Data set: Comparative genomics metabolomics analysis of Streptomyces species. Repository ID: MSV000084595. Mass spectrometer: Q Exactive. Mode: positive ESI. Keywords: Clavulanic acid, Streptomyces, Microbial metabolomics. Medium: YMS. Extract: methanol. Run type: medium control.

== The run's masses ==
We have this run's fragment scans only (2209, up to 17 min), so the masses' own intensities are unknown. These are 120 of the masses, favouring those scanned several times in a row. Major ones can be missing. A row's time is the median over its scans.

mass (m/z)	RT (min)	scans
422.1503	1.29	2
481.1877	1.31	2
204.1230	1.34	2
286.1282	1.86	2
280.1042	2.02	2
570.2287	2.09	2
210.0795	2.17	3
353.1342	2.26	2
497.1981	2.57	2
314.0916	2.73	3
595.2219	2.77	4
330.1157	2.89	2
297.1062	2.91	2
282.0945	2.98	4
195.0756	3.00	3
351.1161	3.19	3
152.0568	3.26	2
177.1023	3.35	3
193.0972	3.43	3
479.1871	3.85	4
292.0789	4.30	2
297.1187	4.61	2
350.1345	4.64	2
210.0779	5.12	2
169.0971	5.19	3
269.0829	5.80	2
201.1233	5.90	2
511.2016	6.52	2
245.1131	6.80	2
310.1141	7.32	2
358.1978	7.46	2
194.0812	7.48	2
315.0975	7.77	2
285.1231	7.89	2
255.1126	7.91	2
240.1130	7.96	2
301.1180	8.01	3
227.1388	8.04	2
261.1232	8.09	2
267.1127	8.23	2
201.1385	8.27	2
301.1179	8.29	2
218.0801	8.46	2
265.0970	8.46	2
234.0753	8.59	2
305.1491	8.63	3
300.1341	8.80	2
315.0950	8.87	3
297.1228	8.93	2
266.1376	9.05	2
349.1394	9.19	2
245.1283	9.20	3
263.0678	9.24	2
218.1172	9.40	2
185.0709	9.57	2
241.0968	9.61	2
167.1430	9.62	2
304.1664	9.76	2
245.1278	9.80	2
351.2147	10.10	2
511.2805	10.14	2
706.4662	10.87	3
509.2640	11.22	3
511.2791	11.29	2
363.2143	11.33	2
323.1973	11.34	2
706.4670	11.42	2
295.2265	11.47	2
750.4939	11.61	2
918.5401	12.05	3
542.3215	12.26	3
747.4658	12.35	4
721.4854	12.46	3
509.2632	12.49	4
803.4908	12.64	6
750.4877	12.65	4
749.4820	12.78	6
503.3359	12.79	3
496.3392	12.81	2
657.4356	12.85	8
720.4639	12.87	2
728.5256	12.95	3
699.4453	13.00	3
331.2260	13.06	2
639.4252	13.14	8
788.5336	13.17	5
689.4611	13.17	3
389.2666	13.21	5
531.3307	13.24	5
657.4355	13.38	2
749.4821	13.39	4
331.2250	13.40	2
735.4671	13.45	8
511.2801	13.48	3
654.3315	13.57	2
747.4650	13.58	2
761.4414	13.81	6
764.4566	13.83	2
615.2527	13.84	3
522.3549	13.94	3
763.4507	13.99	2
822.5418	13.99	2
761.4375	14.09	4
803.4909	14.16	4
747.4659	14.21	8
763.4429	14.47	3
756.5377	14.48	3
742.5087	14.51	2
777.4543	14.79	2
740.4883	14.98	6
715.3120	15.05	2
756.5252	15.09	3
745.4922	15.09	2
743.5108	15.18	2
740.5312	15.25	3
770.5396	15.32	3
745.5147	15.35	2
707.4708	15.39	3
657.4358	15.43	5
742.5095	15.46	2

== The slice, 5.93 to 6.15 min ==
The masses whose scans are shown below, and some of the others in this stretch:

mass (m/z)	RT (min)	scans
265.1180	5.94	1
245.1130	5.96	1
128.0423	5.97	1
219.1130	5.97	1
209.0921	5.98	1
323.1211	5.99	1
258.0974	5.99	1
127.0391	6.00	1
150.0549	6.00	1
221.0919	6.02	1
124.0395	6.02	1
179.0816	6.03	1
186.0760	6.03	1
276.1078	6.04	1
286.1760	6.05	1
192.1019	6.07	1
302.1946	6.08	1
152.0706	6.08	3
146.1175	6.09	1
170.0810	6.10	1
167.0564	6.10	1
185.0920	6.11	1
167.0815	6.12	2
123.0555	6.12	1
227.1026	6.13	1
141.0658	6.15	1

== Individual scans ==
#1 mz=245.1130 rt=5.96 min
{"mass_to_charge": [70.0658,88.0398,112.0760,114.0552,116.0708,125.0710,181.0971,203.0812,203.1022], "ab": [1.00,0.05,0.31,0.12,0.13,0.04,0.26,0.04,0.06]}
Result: Ion C10H17N2O5+, likely [M+H]+ of C10H16N2O5; structure open. Likely class: Carboxylic acids and derivatives.
Chance of each structure for C10H16N2O5 [M+H]+: CC(=O)N1CCCC1C(=O)NC(CO)C(=O)O (in silico) 9%; Prolylglutamic acid, O=C(O)CCC(NC(=O)C1CCCN1)C(=O)O 3%; other 88%
Assigned peaks: 70.0658: C4H8N+; 88.0398: C3H6NO2+; 112.0760: C6H10NO+; 114.0552: C5H8NO2+; 116.0708: C5H10NO2+; 125.0710: C6H9N2O+; 181.0971: C9H13N2O2+ (loss of CH2O2 + H2O); 203.1022: C8H15N2O4+ (loss of C2H2O)

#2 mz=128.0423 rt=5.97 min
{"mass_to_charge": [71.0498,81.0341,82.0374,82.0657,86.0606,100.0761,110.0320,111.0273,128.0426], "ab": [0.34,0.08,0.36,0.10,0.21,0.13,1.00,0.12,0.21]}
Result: Composition C6H7O3+; not identified further. The selected precursor is its M+1 isotope peak.

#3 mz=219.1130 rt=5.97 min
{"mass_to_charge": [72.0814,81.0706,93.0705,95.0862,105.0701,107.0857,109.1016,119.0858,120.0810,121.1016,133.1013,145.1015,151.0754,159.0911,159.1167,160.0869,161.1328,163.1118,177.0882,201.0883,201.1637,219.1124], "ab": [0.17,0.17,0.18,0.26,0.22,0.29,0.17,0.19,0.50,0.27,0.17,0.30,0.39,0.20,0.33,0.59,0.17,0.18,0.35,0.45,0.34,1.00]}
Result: Mass differences fit C2H4O2 to 159.0911. Small ions: 163.1118 C11H15O+, 160.0869 C9H10N3+, 145.1015 C11H13+, 133.1013 C10H13+, 121.1016 C9H13+, 120.0810 C8H10N+, 119.0858 C9H11+, 109.1016 C8H13+, 107.0857 C8H11+, 105.0701 C8H9+, 93.0705 C7H9+. Possible markers: 120.0810 (phenylalanine immonium).

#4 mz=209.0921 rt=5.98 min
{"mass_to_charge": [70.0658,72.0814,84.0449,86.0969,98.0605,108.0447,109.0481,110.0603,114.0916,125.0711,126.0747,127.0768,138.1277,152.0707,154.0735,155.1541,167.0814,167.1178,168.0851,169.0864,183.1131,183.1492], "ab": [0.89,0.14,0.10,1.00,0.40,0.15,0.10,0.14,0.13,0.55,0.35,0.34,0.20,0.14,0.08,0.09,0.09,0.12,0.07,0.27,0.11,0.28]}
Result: Ion formula probably C10H13N2O3+.
Assigned peaks: 70.0658: C4H8N+; 72.0814: C4H10N+; 84.0449: C4H6NO+; 98.0605: C5H8NO+; 108.0447: C6H6NO+; 110.0603: C6H8NO+ (loss of C4H5NO2); 125.0711: C6H9N2O+ (loss of C4H4O2); 152.0707: C8H10NO2+ (loss of C2H3NO); 167.0814: C8H11N2O2+ (loss of C2H2O); 169.0864: C9H13O3+ (loss of CN2)

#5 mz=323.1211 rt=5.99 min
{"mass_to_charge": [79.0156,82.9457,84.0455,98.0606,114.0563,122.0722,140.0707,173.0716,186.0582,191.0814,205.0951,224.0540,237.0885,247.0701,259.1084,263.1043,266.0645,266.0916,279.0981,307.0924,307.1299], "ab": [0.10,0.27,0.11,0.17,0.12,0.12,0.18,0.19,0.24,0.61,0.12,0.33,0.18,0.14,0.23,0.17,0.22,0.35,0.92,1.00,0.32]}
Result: Ion formula probably C13H20N2NaO6+. This ion alone may not settle the call.

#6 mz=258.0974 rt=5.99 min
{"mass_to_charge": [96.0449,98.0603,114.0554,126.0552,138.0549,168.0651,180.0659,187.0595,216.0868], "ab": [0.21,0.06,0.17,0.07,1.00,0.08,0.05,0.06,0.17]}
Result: Composition C11H16NO6+; not identified further.
Chance of each structure for C11H17NO7 [M+H-H2O]+: C=CC(=O)N(C(C)=O)C1C(O)OC(CO)C(O)C1O 25%; CC(O)=NC1C2OCC(O2)C(O)C1OC(C)C(=O)O 3%; other 72%
Assigned peaks: 96.0449: C5H6NO+; 98.0603: C5H8NO+; 114.0554: C5H8NO2+; 126.0552: C6H8NO2+; 138.0549: C7H8NO2+; 168.0651: C8H10NO3+ (loss of C3H6O3); 180.0659: C9H10NO3+ (loss of C2H6O3); 187.0595: C8H11O5+ (loss of C3H5NO); 216.0868: C9H14NO5+ (loss of C2H2O)

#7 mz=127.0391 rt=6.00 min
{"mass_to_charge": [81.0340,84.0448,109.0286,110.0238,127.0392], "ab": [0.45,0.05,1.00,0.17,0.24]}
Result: Composition C6H7O3+; not identified further.
Assigned peaks: 81.0340: C5H5O+ (loss of CH2O2); 109.0286: C6H5O2+ (loss of H2O); 127.0392: C6H7O3+ precursor

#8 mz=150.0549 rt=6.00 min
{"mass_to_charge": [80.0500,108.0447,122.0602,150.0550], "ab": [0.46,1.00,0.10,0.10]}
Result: Composition C8H8NO2+; not identified further.
Assigned peaks: 80.0500: C5H6N+ (loss of C3H2O2); 108.0447: C6H6NO+ (loss of C2H2O); 122.0602: C7H8NO+ (loss of CO); 150.0550: C8H8NO2+ precursor

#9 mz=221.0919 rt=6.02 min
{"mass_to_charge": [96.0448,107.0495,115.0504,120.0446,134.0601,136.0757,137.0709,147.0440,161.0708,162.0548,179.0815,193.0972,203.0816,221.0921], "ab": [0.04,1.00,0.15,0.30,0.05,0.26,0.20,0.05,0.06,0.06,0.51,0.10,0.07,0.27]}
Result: Composition C11H13N2O3+; not identified further.
Assigned peaks: 96.0448: C5H6NO+; 107.0495: C7H7O+; 115.0504: C4H7N2O2+; 120.0446: C7H6NO+; 134.0601: C8H8NO+ (loss of C3H5NO2); 136.0757: C8H10NO+ (loss of C3H3NO2); 137.0709: C7H9N2O+ (loss of C4H4O2); 147.0440: C9H7O2+ (loss of C2H6N2O); 161.0708: C9H9N2O+ (loss of C2H4O2); 162.0548: C9H8NO2+ (loss of C2H5NO); 179.0815: C9H11N2O2+ (loss of C2H2O); 193.0972: C10H13N2O2+ (loss of CO); 203.0816: C11H11N2O2+ (loss of H2O); 221.0921: C11H13N2O3+ precursor

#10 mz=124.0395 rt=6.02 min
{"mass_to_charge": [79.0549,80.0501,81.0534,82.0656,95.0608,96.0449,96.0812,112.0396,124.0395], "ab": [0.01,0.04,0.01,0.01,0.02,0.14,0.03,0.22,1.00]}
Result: Ion C6H6NO2+, likely [M+H]+ of C6H5NO2; structure open.
Assigned peaks: 80.0501: C5H6N+ (loss of CO2); 96.0449: C5H6NO+ (loss of CO); 124.0395: C6H6NO2+ precursor

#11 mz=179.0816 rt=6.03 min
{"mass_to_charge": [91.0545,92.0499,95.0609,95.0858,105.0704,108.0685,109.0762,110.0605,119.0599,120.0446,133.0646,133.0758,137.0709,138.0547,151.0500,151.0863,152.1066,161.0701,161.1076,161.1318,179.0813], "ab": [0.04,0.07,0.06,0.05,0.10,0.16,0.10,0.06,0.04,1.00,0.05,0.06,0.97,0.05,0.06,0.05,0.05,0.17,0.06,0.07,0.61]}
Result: Composition C9H11N2O2+; not identified further.
Assigned peaks: 91.0545: C7H7+ (loss of C2H4N2O2); 92.0499: C6H6N+ (loss of C3H5NO2); 95.0609: C5H7N2+ (loss of C4H4O2); 95.0858: C7H11+ (loss of C2N2O2); 105.0704: C8H9+ (loss of CH2N2O2); 108.0685: C6H8N2+•; 109.0762: C6H9N2+ (loss of C3H2O2); 110.0605: C6H8NO+ (loss of C3H3NO); 119.0599: C7H7N2+ (loss of C2H4O2); 120.0446: C7H6NO+ (loss of C2H5NO); 133.0758: C8H9N2+ (loss of CH2O2); 137.0709: C7H9N2O+ (loss of C2H2O); 138.0547: C7H8NO2+ (loss of C2H3N); 151.0500: C7H7N2O2+ (loss of C2H4); 151.0863: C8H11N2O+ (loss of CO); 179.0813: C9H11N2O2+ precursor

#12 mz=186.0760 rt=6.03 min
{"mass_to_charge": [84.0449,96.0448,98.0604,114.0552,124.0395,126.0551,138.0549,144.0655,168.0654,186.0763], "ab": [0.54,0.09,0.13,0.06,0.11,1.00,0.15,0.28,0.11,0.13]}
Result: Composition C8H12NO4+; not identified further.
Assigned peaks: 84.0449: C4H6NO+; 96.0448: C5H6NO+ (loss of C3H6O3); 98.0604: C5H8NO+ (loss of C3H4O3); 114.0552: C5H8NO2+ (loss of C3H4O2); 124.0395: C6H6NO2+ (loss of C2H6O2); 126.0551: C6H8NO2+ (loss of C2H4O2); 138.0549: C7H8NO2+ (loss of CH4O2); 144.0655: C6H10NO3+ (loss of C2H2O); 168.0654: C8H10NO3+ (loss of H2O); 186.0763: C8H12NO4+ precursor

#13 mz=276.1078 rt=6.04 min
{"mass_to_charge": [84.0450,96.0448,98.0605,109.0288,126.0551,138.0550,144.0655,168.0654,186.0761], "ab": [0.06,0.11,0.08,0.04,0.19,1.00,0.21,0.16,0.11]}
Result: Composition C11H18NO7+; not identified further. Likely class: Organooxygen compounds.
Assigned peaks: 84.0450: C4H6NO+; 96.0448: C5H6NO+; 98.0605: C5H8NO+; 109.0288: C6H5O2+; 126.0551: C6H8NO2+; 138.0550: C7H8NO2+; 144.0655: C6H10NO3+; 168.0654: C8H10NO3+; 186.0761: C8H12NO4+ (loss of C3H6O3)

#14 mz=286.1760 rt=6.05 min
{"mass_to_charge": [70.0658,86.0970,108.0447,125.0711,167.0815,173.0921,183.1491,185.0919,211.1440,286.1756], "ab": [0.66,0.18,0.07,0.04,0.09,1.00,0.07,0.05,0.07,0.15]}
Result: [M+H]+ of C13H23N3O4; a weak lead is Ile-Pro-Gly, CCC(C)C(N)C(=O)N1CCCC1C(=O)NCC(=O)O or something close to it. Likely class: Carboxylic acids and derivatives.
Assigned peaks: 70.0658: C4H8N+; 86.0970: C5H12N+; 108.0447: C6H6NO+; 125.0711: C6H9N2O+; 167.0815: C8H11N2O2+; 173.0921: C7H13N2O3+; 183.1491: C10H19N2O+; 185.0919: C8H13N2O3+; 211.1440: C11H19N2O2+ (loss of C2H5NO2); 286.1756: C13H24N3O4+ precursor

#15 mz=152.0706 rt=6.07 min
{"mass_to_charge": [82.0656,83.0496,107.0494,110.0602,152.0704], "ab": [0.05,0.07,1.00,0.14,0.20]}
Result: Composition C8H10NO2+; not identified further.
Assigned peaks: 82.0656: C5H8N+ (loss of C3H2O2); 83.0496: C5H7O+ (loss of C3H3NO); 107.0494: C7H7O+ (loss of CH3NO); 110.0602: C6H8NO+ (loss of C2H2O); 152.0704: C8H10NO2+ precursor

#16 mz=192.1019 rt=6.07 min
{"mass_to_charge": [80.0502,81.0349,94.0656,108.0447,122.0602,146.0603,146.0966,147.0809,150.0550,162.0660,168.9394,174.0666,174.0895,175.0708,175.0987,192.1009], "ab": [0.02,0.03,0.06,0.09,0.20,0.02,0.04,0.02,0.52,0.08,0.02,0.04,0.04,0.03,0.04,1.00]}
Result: Composition C11H14NO2+; not identified further.
Assigned peaks: 80.0502: C5H6N+; 94.0656: C6H8N+ (loss of C5H6O2); 108.0447: C6H6NO+ (loss of C5H8O); 122.0602: C7H8NO+ (loss of C4H6O); 146.0603: C9H8NO+ (loss of C2H6O); 146.0966: C10H12N+ (loss of CH2O2); 147.0809: C10H11O+ (loss of CH3NO); 150.0550: C8H8NO2+ (loss of C3H6); 192.1009: C11H14NO2+ precursor

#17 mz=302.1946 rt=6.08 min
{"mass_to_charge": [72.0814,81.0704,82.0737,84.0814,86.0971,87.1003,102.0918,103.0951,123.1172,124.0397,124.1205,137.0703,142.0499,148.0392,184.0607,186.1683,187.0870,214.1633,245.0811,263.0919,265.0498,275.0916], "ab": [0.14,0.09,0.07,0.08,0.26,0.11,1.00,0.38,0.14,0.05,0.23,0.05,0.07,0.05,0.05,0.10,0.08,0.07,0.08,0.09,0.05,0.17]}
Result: Small ions: 142.0499 C6H8NO3+, 123.1172 C9H15+, 102.0918 C5H12NO+, 81.0704 C6H9+.

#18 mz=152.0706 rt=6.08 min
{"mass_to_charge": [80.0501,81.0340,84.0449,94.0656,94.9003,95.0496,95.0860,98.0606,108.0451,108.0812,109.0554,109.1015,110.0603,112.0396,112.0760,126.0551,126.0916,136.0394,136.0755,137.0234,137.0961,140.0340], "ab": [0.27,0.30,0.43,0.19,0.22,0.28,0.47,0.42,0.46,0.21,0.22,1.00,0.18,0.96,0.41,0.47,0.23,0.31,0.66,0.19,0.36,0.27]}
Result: Composition C8H10NO2+; not identified further.
Assigned peaks: 80.0501: C5H6N+ (loss of C3H4O2); 81.0340: C5H5O+ (loss of C3H5NO); 84.0449: C4H6NO+ (loss of C4H4O); 94.0656: C6H8N+ (loss of C2H2O2); 95.0496: C6H7O+ (loss of C2H3NO); 98.0606: C5H8NO+ (loss of C3H2O); 108.0451: C6H6NO+ (loss of C2H4O); 108.0812: C7H10N+ (loss of CO2); 110.0603: C6H8NO+ (loss of C2H2O); 112.0396: C5H6NO2+ (loss of C3H4); 126.0551: C6H8NO2+ (loss of C2H2); 136.0394: C7H6NO2+ (loss of CH4)

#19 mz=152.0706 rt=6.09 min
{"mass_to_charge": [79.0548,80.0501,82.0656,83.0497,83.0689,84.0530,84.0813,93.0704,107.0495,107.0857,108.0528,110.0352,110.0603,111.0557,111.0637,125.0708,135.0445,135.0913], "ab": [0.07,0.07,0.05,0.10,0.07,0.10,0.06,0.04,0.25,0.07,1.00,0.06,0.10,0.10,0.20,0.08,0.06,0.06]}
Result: Composition C8H10NO2+; not identified further. Some main peaks are unassigned, so the spectrum may be mixed.

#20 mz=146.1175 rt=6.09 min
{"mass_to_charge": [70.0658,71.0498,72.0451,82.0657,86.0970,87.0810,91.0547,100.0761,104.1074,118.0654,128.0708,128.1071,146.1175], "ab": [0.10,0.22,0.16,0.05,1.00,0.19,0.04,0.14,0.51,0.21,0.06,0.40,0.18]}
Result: Composition C7H16NO2+; not identified further.
Assigned peaks: 70.0658: C4H8N+ (loss of C3H8O2); 71.0498: C4H7O+ (loss of C3H9NO); 72.0451: C3H6NO+ (loss of C4H10O); 82.0657: C5H8N+; 86.0970: C5H12N+ (loss of C2H4O2); 87.0810: C5H11O+ (loss of C2H5NO); 100.0761: C5H10NO+ (loss of C2H6O); 104.1074: C5H14NO+ (loss of C2H2O); 128.1071: C7H14NO+ (loss of H2O); 146.1175: C7H16NO2+ precursor

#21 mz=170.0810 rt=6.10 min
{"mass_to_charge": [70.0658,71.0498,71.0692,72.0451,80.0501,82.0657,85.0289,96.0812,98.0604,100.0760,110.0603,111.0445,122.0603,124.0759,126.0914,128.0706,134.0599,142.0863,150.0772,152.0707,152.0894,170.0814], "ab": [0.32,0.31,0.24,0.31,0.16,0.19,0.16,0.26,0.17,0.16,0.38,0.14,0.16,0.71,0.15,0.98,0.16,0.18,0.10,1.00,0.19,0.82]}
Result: Composition C8H12NO3+; not identified further.
Assigned peaks: 70.0658: C4H8N+; 71.0498: C4H7O+ (loss of C4H5NO2); 72.0451: C3H6NO+ (loss of C5H6O2); 80.0501: C5H6N+ (loss of C3H6O3); 82.0657: C5H8N+ (loss of C3H4O3); 85.0289: C4H5O2+ (loss of C4H7NO); 96.0812: C6H10N+ (loss of C2H2O3); 98.0604: C5H8NO+ (loss of C3H4O2); 100.0760: C5H10NO+ (loss of C3H2O2); 110.0603: C6H8NO+ (loss of C2H4O2); 111.0445: C6H7O2+ (loss of C2H5NO); 122.0603: C7H8NO+ (loss of CH4O2); 124.0759: C7H10NO+ (loss of CH2O2); 126.0914: C7H12NO+ (loss of CO2); 128.0706: C6H10NO2+ (loss of C2H2O); 134.0599: C8H8NO+ (loss of 2 H2O); 142.0863: C7H12NO2+ (loss of CO); 152.0707: C8H10NO2+ (loss of H2O); 170.0814: C8H12NO3+ precursor

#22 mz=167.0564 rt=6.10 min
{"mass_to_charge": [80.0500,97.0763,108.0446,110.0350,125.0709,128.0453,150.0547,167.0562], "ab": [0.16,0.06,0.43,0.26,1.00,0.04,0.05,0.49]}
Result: Ion formula probably C6H7N4O2+. A better scan would help confirm this.

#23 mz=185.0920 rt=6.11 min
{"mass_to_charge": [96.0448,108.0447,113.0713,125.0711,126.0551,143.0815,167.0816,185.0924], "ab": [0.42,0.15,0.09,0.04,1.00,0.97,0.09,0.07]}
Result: Composition C8H13N2O3+; not identified further.
Assigned peaks: 96.0448: C5H6NO+ (loss of C3H7NO2); 108.0447: C6H6NO+ (loss of C2H7NO2); 113.0713: C5H9N2O+ (loss of C3H4O2); 125.0711: C6H9N2O+ (loss of C2H4O2); 126.0551: C6H8NO2+ (loss of C2H5NO); 143.0815: C6H11N2O2+ (loss of C2H2O); 167.0816: C8H11N2O2+ (loss of H2O); 185.0924: C8H13N2O3+ precursor

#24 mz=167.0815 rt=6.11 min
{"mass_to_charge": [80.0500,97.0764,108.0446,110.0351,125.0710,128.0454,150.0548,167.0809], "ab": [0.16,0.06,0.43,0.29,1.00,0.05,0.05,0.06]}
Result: Composition C8H11N2O2+; not identified further.
Assigned peaks: 80.0500: C5H6N+ (loss of C3H5NO2); 97.0764: C5H9N2+ (loss of C3H2O2); 108.0446: C6H6NO+ (loss of C2H5NO); 125.0710: C6H9N2O+ (loss of C2H2O); 150.0548: C8H8NO2+ (loss of NH3); 167.0809: C8H11N2O2+ precursor

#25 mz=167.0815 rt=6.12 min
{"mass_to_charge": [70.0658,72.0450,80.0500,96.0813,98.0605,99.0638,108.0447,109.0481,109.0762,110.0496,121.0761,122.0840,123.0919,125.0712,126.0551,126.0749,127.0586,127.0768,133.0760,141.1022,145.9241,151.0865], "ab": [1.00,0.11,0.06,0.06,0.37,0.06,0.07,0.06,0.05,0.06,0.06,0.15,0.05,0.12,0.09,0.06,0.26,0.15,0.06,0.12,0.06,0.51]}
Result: Composition C8H11N2O2+; not identified further.
Assigned peaks: 70.0658: C4H8N+ (loss of C4H3NO2); 72.0450: C3H6NO+ (loss of C5H5NO); 80.0500: C5H6N+ (loss of C3H5NO2); 96.0813: C6H10N+ (loss of C2HNO2); 98.0605: C5H8NO+ (loss of C3H3NO); 108.0447: C6H6NO+ (loss of C2H5NO); 109.0762: C6H9N2+ (loss of C2H2O2); 121.0761: C7H9N2+ (loss of CH2O2); 122.0840: C7H10N2+•; 123.0919: C7H11N2+ (loss of CO2); 125.0712: C6H9N2O+ (loss of C2H2O); 126.0551: C6H8NO2+ (loss of C2H3N)

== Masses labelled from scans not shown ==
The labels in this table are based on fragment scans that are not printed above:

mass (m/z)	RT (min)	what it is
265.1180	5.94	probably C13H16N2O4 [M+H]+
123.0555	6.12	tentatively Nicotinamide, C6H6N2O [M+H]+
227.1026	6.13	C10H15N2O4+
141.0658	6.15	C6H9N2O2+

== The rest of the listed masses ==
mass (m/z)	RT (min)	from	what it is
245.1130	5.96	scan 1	probably C10H16N2O5 [M+H]+
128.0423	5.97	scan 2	perhaps an isotope peak of C6H7O3+
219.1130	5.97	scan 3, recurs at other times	unknown (perhaps background, or a peak's tail)
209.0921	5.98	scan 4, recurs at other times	tentatively C10H13N2O3+ (perhaps background, or a peak's tail)
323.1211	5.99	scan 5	tentatively C13H20N2NaO6+
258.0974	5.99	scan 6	C11H16NO6+
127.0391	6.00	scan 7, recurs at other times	C6H7O3+ (perhaps background, or a peak's tail)
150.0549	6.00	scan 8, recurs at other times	C8H8NO2+ (perhaps background, or a peak's tail)
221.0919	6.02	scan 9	C11H13N2O3+
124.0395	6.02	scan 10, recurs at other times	probably C6H5NO2 [M+H]+ (perhaps background, or a peak's tail)
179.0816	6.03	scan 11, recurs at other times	C9H11N2O2+ (perhaps background, or a peak's tail)
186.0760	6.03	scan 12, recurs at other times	C8H12NO4+ (perhaps background, or a peak's tail)
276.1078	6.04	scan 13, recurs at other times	C11H18NO7+ (perhaps background, or a peak's tail)
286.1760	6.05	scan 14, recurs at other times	tentatively Ile-Pro-Gly or an isomer, C13H23N3O4 [M+H]+ (perhaps background, or a peak's tail)
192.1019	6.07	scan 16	C11H14NO2+
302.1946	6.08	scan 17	unknown
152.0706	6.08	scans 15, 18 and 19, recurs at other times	C8H10NO2+ (perhaps background, or a peak's tail)
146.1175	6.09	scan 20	C7H16NO2+
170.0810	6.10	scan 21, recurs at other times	C8H12NO3+ (perhaps background, or a peak's tail)
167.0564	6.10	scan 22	tentatively C6H7N4O2+
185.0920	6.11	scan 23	C8H13N2O3+
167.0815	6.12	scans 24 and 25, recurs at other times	C8H11N2O2+ (perhaps background, or a peak's tail)